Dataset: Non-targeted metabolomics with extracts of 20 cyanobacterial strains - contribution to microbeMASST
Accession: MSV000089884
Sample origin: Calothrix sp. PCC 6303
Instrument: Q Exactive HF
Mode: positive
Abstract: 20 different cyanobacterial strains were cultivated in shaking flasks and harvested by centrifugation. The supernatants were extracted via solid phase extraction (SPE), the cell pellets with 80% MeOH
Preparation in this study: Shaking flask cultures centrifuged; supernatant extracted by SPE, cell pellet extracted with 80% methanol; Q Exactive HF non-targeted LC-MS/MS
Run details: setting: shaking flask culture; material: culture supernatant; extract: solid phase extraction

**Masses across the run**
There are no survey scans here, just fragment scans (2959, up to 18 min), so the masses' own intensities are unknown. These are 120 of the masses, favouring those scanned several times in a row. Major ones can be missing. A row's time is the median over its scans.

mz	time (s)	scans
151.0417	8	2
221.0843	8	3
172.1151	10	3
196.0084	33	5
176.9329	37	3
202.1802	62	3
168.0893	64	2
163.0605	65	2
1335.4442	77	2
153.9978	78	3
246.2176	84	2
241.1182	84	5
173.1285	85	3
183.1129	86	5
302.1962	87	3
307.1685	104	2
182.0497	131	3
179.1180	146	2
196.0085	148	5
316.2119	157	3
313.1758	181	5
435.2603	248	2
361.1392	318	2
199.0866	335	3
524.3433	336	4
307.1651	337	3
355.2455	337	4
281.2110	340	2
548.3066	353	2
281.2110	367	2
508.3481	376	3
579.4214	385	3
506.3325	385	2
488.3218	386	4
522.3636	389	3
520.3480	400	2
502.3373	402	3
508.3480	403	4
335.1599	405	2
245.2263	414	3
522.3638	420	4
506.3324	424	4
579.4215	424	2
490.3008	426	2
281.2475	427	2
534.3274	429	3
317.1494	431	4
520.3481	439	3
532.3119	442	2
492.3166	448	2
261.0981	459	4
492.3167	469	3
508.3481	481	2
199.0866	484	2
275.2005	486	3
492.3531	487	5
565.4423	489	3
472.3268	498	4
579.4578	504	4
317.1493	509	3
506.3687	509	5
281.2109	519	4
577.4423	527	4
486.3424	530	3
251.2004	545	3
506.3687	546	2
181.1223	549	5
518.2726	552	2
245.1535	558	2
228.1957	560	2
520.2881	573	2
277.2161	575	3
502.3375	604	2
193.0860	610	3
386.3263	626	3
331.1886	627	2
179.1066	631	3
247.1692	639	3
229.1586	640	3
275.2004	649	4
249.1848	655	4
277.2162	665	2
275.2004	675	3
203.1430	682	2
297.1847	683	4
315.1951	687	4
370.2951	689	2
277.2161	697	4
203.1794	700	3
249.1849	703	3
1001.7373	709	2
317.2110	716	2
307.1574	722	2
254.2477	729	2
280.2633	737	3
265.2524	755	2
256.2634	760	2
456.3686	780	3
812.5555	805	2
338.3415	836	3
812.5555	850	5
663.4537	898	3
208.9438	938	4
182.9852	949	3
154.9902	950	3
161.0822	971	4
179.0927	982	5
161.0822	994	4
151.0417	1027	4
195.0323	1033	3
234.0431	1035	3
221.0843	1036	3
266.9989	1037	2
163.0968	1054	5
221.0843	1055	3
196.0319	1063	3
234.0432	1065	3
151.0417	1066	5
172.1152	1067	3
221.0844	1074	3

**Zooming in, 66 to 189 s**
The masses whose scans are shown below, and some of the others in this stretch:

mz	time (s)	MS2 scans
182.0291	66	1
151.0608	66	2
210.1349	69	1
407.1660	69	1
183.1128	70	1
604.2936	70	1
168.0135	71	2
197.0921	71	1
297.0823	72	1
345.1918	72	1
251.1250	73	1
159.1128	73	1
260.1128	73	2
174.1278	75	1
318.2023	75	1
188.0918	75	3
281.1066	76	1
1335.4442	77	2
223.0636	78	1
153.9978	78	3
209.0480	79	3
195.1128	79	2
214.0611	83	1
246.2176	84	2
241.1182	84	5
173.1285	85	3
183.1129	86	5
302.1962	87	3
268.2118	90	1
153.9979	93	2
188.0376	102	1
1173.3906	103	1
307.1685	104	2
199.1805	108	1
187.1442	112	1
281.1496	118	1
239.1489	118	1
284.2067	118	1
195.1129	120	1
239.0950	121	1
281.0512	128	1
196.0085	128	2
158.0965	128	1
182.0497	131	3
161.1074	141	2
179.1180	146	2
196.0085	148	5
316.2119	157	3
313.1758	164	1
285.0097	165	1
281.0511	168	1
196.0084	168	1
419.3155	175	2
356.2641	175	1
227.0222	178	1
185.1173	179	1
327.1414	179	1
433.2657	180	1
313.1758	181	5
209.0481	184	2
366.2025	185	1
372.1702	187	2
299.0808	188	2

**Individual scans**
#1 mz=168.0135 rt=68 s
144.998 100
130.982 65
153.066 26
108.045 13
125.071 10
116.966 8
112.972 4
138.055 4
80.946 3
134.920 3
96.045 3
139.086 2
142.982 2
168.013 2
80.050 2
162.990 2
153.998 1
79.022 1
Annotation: Likely inorganic or metal-containing ion. A better scan would help confirm this. Confidence 0.78.

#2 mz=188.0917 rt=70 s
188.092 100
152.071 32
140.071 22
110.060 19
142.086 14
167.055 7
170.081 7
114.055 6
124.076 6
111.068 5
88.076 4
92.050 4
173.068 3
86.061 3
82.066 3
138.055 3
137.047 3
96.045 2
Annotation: C8H14NO4+; most likely C8H13NO4 as [M+H]+. No structure assigned. Confidence 0.83.
Peaks: m/z 82.066 C5H8N+ | m/z 86.061 C4H8NO+ | m/z 88.076 C4H10NO+ | m/z 92.050 C6H6N+ | m/z 96.045 C5H6NO+ loss of C3H8O3 | m/z 110.060 C6H8NO+ loss of C2H6O3 | m/z 114.055 C5H8NO2+ loss of C3H6O2 | m/z 124.076 C7H10NO+ loss of CH2O2 + H2O | m/z 138.055 C7H8NO2+ | m/z 140.071 C7H10NO2+ loss of CH4O2 | m/z 142.086 C7H12NO2+ loss of CH2O2 | m/z 152.071 C8H10NO2+ loss of 2 H2O | m/z 170.081 C8H12NO3+ loss of H2O | m/z 188.092 C8H14NO4+ precursor
Ranked candidates for C8H13NO4 [M+H]+: COC1=C(N)CC(O)(CO)CC1=O (0.48) | none of these (0.52)

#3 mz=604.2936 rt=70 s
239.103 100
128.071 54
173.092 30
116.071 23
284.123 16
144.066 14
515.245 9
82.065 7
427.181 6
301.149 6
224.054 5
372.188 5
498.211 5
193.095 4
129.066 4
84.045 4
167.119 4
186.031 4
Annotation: Low-mass fragments fit 173.092 C7H13N2O3+, 144.066 C6H10NO3+, 128.071 C6H10NO2+, 116.071 C5H10NO2+, 82.065 C5H8N+.

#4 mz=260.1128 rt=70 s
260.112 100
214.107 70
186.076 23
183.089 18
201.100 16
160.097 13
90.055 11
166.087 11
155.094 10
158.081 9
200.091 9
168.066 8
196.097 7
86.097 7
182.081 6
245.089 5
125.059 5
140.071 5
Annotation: C11H18NO6+; most likely C11H17NO6 as [M+H]+. No structure assigned. Confidence 0.92.
Peaks: m/z 86.097 C5H12N+ | m/z 90.055 C3H8NO2+ | m/z 125.059 C7H9O2+ | m/z 140.071 C7H10NO2+ | m/z 158.081 C7H12NO3+ | m/z 160.097 C7H14NO3+ | m/z 166.087 C9H12NO2+ loss of C2H6O4 | m/z 168.066 C8H10NO3+ loss of C3H8O3 | m/z 182.081 C9H12NO3+ loss of C2H6O3 | m/z 183.089 C9H13NO3+• | m/z 186.076 C8H12NO4+ loss of C3H6O2 | m/z 196.097 C10H14NO3+ loss of CH2O2 + H2O | m/z 200.091 C9H14NO4+ loss of C2H4O2 | m/z 214.107 C10H16NO4+ loss of CH2O2 | m/z 260.112 C11H18NO6+ precursor
Ranked candidates for C11H17NO6 [M+H]+: COC1=C(NC(C)C(=O)O)CC(O)(CO)CC1=O (0.25) | COC1=C(N(C)CC(=O)O)CC(O)(CO)CC1=O (in silico) (0.06) | none of these (0.69)

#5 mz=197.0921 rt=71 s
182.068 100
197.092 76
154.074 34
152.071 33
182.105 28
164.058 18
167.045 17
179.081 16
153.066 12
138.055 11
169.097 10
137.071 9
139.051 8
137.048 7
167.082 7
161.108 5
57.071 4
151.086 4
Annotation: Composition C9H13N2O3+; not identified further. Confidence 0.97.
Peaks: m/z 57.071 C4H9+ | m/z 137.071 C7H9N2O+ loss of C2H4O2 | m/z 138.055 C7H8NO2+ loss of C2H5NO | m/z 139.051 C6H7N2O2+ loss of C3H6O | m/z 151.086 C8H11N2O+ loss of CH2O2 | m/z 152.071 C8H10NO2+ loss of CH3NO | m/z 153.066 C7H9N2O2+ loss of C2H4O | m/z 154.074 C7H10N2O2+• | m/z 164.058 C8H8N2O2+• | m/z 167.045 C7H7N2O3+ loss of C2H6 | m/z 167.082 C8H11N2O2+ loss of CH2O | m/z 169.097 C8H13N2O2+ loss of CO | m/z 179.081 C9H11N2O2+ loss of H2O | m/z 182.068 C8H10N2O3+• | m/z 197.092 C9H13N2O3+ precursor
Ranked candidates for C9H12N2O3 [M+H]+: N-(4-amino-2,5-dimethoxyphenyl)formamide, COc1cc(NC=O)c(OC)cc1N (0.24) | 2,4-diamino-3,6-dimethoxybenzaldehyde, COc1cc(N)c(OC)c(N)c1C=O (0.04) | none of these (0.72)

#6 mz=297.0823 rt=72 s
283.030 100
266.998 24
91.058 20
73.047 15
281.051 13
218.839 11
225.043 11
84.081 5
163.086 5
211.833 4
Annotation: Reads as iron adduct ion (FeC10H25O4S+). Confidence 0.68.

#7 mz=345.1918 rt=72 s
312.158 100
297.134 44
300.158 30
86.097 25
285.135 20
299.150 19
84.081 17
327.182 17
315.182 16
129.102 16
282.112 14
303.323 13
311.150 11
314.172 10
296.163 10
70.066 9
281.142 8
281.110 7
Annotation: Precursor loses H2O to 327.182, CH2O to 315.182, C2H6O to 299.150. Low-mass fragments fit 129.102 C6H13N2O+, 86.097 C5H12N+, 84.081 C5H10N+, 70.066 C4H8N+.

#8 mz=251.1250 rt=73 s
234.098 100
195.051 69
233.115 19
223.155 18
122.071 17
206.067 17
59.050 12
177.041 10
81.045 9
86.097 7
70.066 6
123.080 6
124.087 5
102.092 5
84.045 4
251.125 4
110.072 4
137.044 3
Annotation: Ion formula probably C10H15N6O2+. Confidence 0.60.
Peaks: m/z 59.050 C3H7O+ | m/z 70.066 C4H8N+ | m/z 81.045 C4H5N2+ | m/z 84.045 C4H6NO+ | m/z 86.097 C5H12N+ | m/z 102.092 C5H12NO+ | m/z 110.072 C5H8N3+ | m/z 122.071 C6H8N3+ | m/z 124.087 C6H10N3+ | m/z 177.041 C7H5N4O2+ loss of C3H10N2 | m/z 206.067 C8H8N5O2+ loss of C2H7N | m/z 233.115 C10H13N6O+ loss of H2O | m/z 234.098 C10H12N5O2+ loss of NH3 | m/z 251.125 C10H15N6O2+ precursor

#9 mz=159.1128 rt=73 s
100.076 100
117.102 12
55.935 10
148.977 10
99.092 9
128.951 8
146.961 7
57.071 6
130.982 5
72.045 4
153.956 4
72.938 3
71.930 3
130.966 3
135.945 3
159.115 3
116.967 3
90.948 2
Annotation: Ion formula probably C7H15N2O2+. The call may need more than this one scan. Confidence 0.84.
Peaks: m/z 57.071 C4H9+ | m/z 72.045 C3H6NO+ loss of C4H9NO | m/z 99.092 C5H11N2+ loss of C2H4O2 | m/z 100.076 C5H10NO+ loss of C2H5NO | m/z 117.102 C5H13N2O+ loss of C2H2O | m/z 159.115 C7H15N2O2+ precursor
Ranked candidates for C7H14N2O2 [M+H]+: N-(3-acetamidopropyl)acetamide, CC(=O)NCCCNC(C)=O (0.50) | none of these (0.50)

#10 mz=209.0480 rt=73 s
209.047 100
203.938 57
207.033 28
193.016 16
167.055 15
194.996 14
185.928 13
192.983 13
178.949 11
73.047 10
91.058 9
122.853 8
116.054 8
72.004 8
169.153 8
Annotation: Likely siloxane background ion. A better scan would help confirm this. Confidence 0.93.

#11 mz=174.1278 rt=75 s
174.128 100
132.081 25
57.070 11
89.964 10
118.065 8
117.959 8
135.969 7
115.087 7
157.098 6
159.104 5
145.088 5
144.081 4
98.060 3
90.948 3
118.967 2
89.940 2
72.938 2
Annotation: [M+H]+ of C12H15N; best candidate, uncertain: 2,2,4-Trimethyl-1,2-dihydroquinoline, CC1=CC(C)(C)Nc2ccccc21. Confidence 0.59.
Peaks: m/z 57.070 C4H9+ | m/z 118.065 C8H8N+ loss of C4H8 | m/z 132.081 C9H10N+ loss of C3H6 | m/z 144.081 C10H10N+ loss of C2H6 | m/z 145.088 C10H11N+• | m/z 159.104 C11H13N+• | m/z 174.128 C12H16N+ precursor
Ranked candidates for C12H15N [M+H]+: 2,2,4-Trimethyl-1,2-dihydroquinoline, CC1=CC(C)(C)Nc2ccccc21 (0.59) | 3-tert-butyl-1H-indole, CC(C)(C)c1c[nH]c2ccccc12 (0.06) | 2-tert-butyl-3H-indole, CC(C)(C)C1=Nc2ccccc2C1 (0.04) | none of these (0.31)

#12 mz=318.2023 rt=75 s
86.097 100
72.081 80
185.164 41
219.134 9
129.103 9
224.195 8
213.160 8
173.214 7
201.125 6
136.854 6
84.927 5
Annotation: C14H28N3O5+; most likely C14H27N3O5 as [M+H]+. No structure assigned. Confidence 0.97. Likely class: Polypeptides.
Peaks: m/z 72.081 C4H10N+ | m/z 86.097 C5H12N+ | m/z 129.103 C6H13N2O+ | m/z 185.164 C10H21N2O+ | m/z 201.125 C9H17N2O3+ | m/z 213.160 C11H21N2O2+ | m/z 219.134 C9H19N2O4+ loss of C5H9NO
Ranked candidates for C14H27N3O5 [M+H]+: Val-Ile-Ser, CCC(C)C(NC(=O)C(N)C(C)C)C(=O)NC(CO)C(=O)O (0.13) | Val-Leu-Ser, CC(C)CC(NC(=O)C(N)C(C)C)C(=O)NC(CO)C(=O)O (0.06) | Ile-Val-Ser, CCC(C)C(N)C(=O)NC(C(=O)NC(CO)C(=O)O)C(C)C (0.06) | Leu-Val-Ser, CC(C)CC(N)C(=O)NC(C(=O)NC(CO)C(=O)O)C(C)C (0.03) | none of these (0.72)

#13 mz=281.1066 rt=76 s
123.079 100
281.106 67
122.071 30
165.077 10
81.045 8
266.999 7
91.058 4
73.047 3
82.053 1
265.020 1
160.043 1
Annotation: [M+H]+ of C12H16N4O2S; best candidate, uncertain: Cc1ncc(Cn2c(C)c(CCO)sc2=O)c(N)n1. Confidence 0.66.
Peaks: m/z 81.045 C4H5N2+ | m/z 122.071 C6H8N3+ | m/z 123.079 C6H9N3+• | m/z 165.077 C7H9N4O+ | m/z 281.106 C12H17N4O2S+ precursor
Ranked candidates for C12H16N4O2S [M+H]+: Cc1ncc(Cn2c(C)c(CCO)sc2=O)c(N)n1 (0.66) | none of these (0.34)

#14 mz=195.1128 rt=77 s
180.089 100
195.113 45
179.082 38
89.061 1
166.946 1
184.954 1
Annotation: Composition C10H15N2O2+; not identified further. Confidence 0.98.
Peaks: m/z 179.082 C9H11N2O2+ loss of CH4 | m/z 180.089 C9H12N2O2+• | m/z 195.113 C10H15N2O2+ precursor
Ranked candidates for C10H15N2O2 [M]+: (2-amino-4-carboxyphenyl)-trimethylazanium, C[N+](C)(C)c1ccc(C(=O)O)cc1N (0.11) | none of these (0.89)

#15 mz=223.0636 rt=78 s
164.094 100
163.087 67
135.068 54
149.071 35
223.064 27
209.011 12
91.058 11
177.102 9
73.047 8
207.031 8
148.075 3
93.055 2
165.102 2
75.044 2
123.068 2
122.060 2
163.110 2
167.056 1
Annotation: Low-mass fragments fit 163.087 C9H11N2O+, 149.071 C8H9N2O+.

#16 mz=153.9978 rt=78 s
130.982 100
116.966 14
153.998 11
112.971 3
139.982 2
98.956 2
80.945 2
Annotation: Likely inorganic or metal-containing ion. Confidence 0.80.

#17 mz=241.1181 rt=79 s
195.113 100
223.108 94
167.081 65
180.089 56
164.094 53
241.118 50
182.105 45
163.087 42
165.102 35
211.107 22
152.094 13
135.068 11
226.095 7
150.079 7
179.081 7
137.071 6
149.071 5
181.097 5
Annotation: C11H17N2O4+; most likely C11H16N2O4 as [M+H]+. No structure assigned. Confidence 0.99. Likely class: Carboxylic acids and derivatives.
Peaks: m/z 135.068 C8H9NO+• | m/z 137.071 C7H9N2O+ | m/z 149.071 C8H9N2O+ loss of C3H8O3 | m/z 152.094 C8H12N2O+• | m/z 163.087 C9H11N2O+ loss of C2H6O3 | m/z 164.094 C9H12N2O+• | m/z 165.102 C9H13N2O+ loss of C2H4O3 | m/z 167.081 C8H11N2O2+ loss of C3H6O2 | m/z 179.081 C9H11N2O2+ loss of C2H6O2 | m/z 180.089 C9H12N2O2+• | m/z 181.097 C9H13N2O2+ loss of C2H4O2 | m/z 182.105 C9H14N2O2+• | m/z 195.113 C10H15N2O2+ loss of CH2O2 | m/z 211.107 C10H15N2O3+ loss of CH2O | m/z 223.108 C11H15N2O3+ loss of H2O | m/z 241.118 C11H17N2O4+ precursor

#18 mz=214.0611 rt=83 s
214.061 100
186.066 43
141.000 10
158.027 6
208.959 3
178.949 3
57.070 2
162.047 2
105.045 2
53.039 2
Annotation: Formula candidates: C11H8N3O2+ 0.72. If right, neutral C11H7N3O2, [M+H]+. Assuming C11H8N3O2+: fragment formulas: 186.066 C10H8N3O+, 105.045 C6H5N2+. Precursor loses CO to 186.066.

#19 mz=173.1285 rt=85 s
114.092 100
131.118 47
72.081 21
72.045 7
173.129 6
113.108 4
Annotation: [M+H]+, C8H16N2O2, C(CCNC(C)=O)CNC(C)=O, N-(4-acetamidobutyl)acetamide [level 2].
Peaks: m/z 72.045 C3H6NO+ | m/z 72.081 C4H10N+ | m/z 113.108 C6H13N2+ loss of C2H4O2 | m/z 114.092 C6H12NO+ (*CCCCNC(C)=O) | m/z 131.118 C6H15N2O+ loss of C2H2O | m/z 173.129 C8H17N2O2+ precursor

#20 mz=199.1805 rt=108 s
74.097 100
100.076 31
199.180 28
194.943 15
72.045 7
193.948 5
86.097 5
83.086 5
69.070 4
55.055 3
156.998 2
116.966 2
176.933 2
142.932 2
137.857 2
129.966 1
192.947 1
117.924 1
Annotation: C11H23N2O+; most likely C11H22N2O as [M+H]+. No structure assigned. Confidence 0.94.
Peaks: m/z 69.070 C5H9+ | m/z 72.045 C3H6NO+ | m/z 74.097 C4H12N+ | m/z 83.086 C6H11+ | m/z 86.097 C5H12N+ | m/z 100.076 C5H10NO+ loss of C6H13N | m/z 199.180 C11H23N2O+ precursor
Ranked candidates for C11H22N2O [M+H]+: 3-cyclohexyl-1,1-diethylurea, CCN(CC)C(=O)NC1CCCCC1 (0.20) | none of these (0.80)

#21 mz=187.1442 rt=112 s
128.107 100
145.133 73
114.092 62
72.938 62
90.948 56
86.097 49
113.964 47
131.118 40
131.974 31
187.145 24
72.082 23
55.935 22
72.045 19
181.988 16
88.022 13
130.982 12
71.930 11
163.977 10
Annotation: C9H19N2O2+; most likely C9H18N2O2 as [M+H]+. No structure assigned. Confidence 0.95.
Peaks: m/z 72.045 C3H6NO+ | m/z 72.082 C4H10N+ | m/z 86.097 C5H12N+ | m/z 114.092 C6H12NO+ loss of C3H7NO | m/z 128.107 C7H14NO+ loss of C2H5NO | m/z 131.118 C6H15N2O+ loss of C3H4O | m/z 145.133 C7H17N2O+ loss of C2H2O | m/z 187.145 C9H19N2O2+ precursor
Ranked candidates for C9H18N2O2 [M+H]+: N-(4-acetamidobutyl)propanamide, CCC(=O)NCCCCNC(C)=O (in silico) (0.07) | N-(5-acetamidopentyl)acetamide, CC(=O)NCCCCCNC(C)=O (0.07) | none of these (0.86)

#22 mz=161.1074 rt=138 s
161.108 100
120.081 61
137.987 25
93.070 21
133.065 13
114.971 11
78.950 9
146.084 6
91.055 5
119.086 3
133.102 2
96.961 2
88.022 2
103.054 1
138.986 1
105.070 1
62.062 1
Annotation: Composition C10H13N2+; not identified further. Confidence 0.99.
Peaks: m/z 91.055 C7H7+ loss of C3H6N2 | m/z 93.070 C7H9+ loss of C3H4N2 | m/z 119.086 C9H11+ loss of CH2N2 | m/z 120.081 C8H10N+ loss of C2H3N | m/z 161.108 C10H13N2+ precursor

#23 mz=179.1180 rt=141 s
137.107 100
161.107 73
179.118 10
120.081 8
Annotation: Composition C10H15N2O+; not identified further. Confidence 1.00. Likely class: Benzene and substituted derivatives.
Peaks: m/z 120.081 C8H10N+ loss of C2H5NO | m/z 137.107 C8H13N2+ loss of C2H2O | m/z 161.107 C10H13N2+ loss of H2O | m/z 179.118 C10H15N2O+ precursor

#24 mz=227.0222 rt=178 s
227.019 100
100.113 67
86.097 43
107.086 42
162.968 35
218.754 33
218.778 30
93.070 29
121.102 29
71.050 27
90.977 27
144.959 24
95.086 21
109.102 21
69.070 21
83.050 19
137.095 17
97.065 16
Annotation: Low-mass fragments fit 71.050 C4H7O+, 69.070 C5H9+.

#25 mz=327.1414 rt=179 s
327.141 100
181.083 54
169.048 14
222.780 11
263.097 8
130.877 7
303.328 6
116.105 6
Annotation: Ion formula probably C14H24NaO7+. Confidence 0.70.
Peaks: m/z 169.048 C6H10NaO4+ | m/z 181.083 C8H14NaO3+ | m/z 327.141 C14H24NaO7+ precursor

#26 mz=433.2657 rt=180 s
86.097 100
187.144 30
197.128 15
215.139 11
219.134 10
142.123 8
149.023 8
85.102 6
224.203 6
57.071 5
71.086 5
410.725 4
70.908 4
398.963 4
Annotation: C19H37N4O7+; most likely C19H36N4O7 as [M+H]+. No structure assigned. Confidence 0.89.
Peaks: m/z 57.071 C4H9+ | m/z 71.086 C5H11+ | m/z 85.102 C6H13+ | m/z 86.097 C5H12N+ | m/z 142.123 C8H16NO+ | m/z 149.023 C8H5O3+ | m/z 187.144 C9H19N2O2+ | m/z 197.128 C10H17N2O2+ | m/z 215.139 C10H19N2O3+ | m/z 219.134 C9H19N2O4+

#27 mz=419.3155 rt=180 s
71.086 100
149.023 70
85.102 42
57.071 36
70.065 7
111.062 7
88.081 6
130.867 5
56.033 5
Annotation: Low-mass fragments fit 149.023 C8H5O3+, 85.102 C6H13+, 70.065 C4H8N+.

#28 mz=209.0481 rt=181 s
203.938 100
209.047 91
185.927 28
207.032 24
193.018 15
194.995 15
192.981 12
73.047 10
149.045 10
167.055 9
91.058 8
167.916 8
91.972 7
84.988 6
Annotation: Likely inorganic or metal-containing ion. Confidence 0.80.

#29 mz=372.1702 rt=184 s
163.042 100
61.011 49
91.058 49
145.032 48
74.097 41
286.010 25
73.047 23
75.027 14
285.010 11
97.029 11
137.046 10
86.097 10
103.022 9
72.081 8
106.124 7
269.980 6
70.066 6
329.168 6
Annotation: Low-mass fragments fit 137.046 C5H5N4O+, 97.029 C5H5O2+, 86.097 C5H12N+, 74.097 C4H12N+, 72.081 C4H10N+, 70.066 C4H8N+.

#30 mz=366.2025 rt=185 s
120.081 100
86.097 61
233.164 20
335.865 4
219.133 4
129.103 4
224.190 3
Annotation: [M+H]+ of C18H27N3O5; a weak lead is Phe-Leu-Ser, CC(C)CC(NC(=O)C(N)Cc1ccccc1)C(=O)NC(CO)C(=O)O or something close to it. Confidence 0.53.
Peaks: m/z 86.097 C5H12N+ | m/z 120.081 C8H10N+ | m/z 233.164 C14H21N2O+
Ranked candidates for C18H27N3O5 [M+H]+: Phe-Ile-Ser, CCC(C)C(NC(=O)C(N)Cc1ccccc1)C(=O)NC(CO)C(=O)O (0.17) | Phe-Leu-Ser, CC(C)CC(NC(=O)C(N)Cc1ccccc1)C(=O)NC(CO)C(=O)O (0.17) | Leu-Phe-Ser, CC(C)CC(N)C(=O)NC(Cc1ccccc1)C(=O)NC(CO)C(=O)O (0.03) | none of these (0.63)

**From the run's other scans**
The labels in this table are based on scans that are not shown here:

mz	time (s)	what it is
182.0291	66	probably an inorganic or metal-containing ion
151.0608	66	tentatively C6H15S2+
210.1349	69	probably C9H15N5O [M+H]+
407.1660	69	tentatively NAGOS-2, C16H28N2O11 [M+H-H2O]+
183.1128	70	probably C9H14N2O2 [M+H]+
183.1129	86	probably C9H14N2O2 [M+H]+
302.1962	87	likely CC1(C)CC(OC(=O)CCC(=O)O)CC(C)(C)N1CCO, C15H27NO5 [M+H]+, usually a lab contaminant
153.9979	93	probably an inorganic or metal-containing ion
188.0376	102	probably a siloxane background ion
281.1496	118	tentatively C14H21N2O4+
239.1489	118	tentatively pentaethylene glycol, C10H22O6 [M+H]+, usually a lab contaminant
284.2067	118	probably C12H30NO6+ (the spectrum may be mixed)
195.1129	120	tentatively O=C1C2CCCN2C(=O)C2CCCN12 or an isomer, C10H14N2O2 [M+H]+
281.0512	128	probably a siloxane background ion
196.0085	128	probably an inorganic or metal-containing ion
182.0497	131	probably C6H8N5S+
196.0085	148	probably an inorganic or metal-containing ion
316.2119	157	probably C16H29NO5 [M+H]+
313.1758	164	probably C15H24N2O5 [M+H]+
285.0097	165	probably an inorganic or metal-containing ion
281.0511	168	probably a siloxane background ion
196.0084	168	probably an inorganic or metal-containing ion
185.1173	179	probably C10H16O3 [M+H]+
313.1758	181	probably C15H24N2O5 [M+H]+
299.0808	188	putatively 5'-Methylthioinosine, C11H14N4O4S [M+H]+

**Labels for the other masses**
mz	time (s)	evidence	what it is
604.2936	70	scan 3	unknown
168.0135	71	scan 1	probably an inorganic or metal-containing ion
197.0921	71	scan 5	C9H13N2O3+
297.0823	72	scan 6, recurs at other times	probably an iron adduct ion (perhaps background, or a peak's tail)
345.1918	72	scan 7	unknown
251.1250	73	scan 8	tentatively C10H15N6O2+
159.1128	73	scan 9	tentatively C7H15N2O2+
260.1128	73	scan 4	probably C11H17NO6 [M+H]+
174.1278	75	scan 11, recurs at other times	tentatively 2,2,4-Trimethyl-1,2-dihydroquinoline, C12H15N [M+H]+, usually a lab contaminant (perhaps background, or a peak's tail)
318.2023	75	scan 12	probably C14H27N3O5 [M+H]+
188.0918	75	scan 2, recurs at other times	probably C8H13NO4 [M+H]+ (perhaps background, or a peak's tail)
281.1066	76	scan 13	tentatively Cc1ncc(Cn2c(C)c(CCO)sc2=O)c(N)n1, C12H16N4O2S [M+H]+
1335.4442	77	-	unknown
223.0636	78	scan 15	unknown
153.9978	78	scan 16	probably an inorganic or metal-containing ion
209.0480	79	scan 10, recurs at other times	probably a siloxane background ion (perhaps background, or a peak's tail)
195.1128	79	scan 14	C10H15N2O2+
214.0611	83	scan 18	unknown
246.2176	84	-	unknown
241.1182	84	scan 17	probably C11H16N2O4 [M+H]+
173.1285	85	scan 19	putatively N-(4-acetamidobutyl)acetamide, C8H16N2O2 [M+H]+
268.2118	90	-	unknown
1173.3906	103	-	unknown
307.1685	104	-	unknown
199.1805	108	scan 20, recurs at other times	probably C11H22N2O [M+H]+ (perhaps background, or a peak's tail)
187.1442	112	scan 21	probably C9H18N2O2 [M+H]+
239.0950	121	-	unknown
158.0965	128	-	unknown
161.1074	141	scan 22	C10H13N2+
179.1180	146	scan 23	C10H15N2O+
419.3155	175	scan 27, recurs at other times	unknown (perhaps background, or a peak's tail)
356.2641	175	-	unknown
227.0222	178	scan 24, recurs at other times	unknown (perhaps background, or a peak's tail)
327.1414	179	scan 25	tentatively C14H24NaO7+
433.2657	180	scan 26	probably C19H36N4O7 [M+H]+
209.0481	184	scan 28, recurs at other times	probably an inorganic or metal-containing ion (perhaps background, or a peak's tail)
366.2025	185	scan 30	tentatively Phe-Leu-Ser or an isomer, C18H27N3O5 [M+H]+
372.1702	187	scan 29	unknown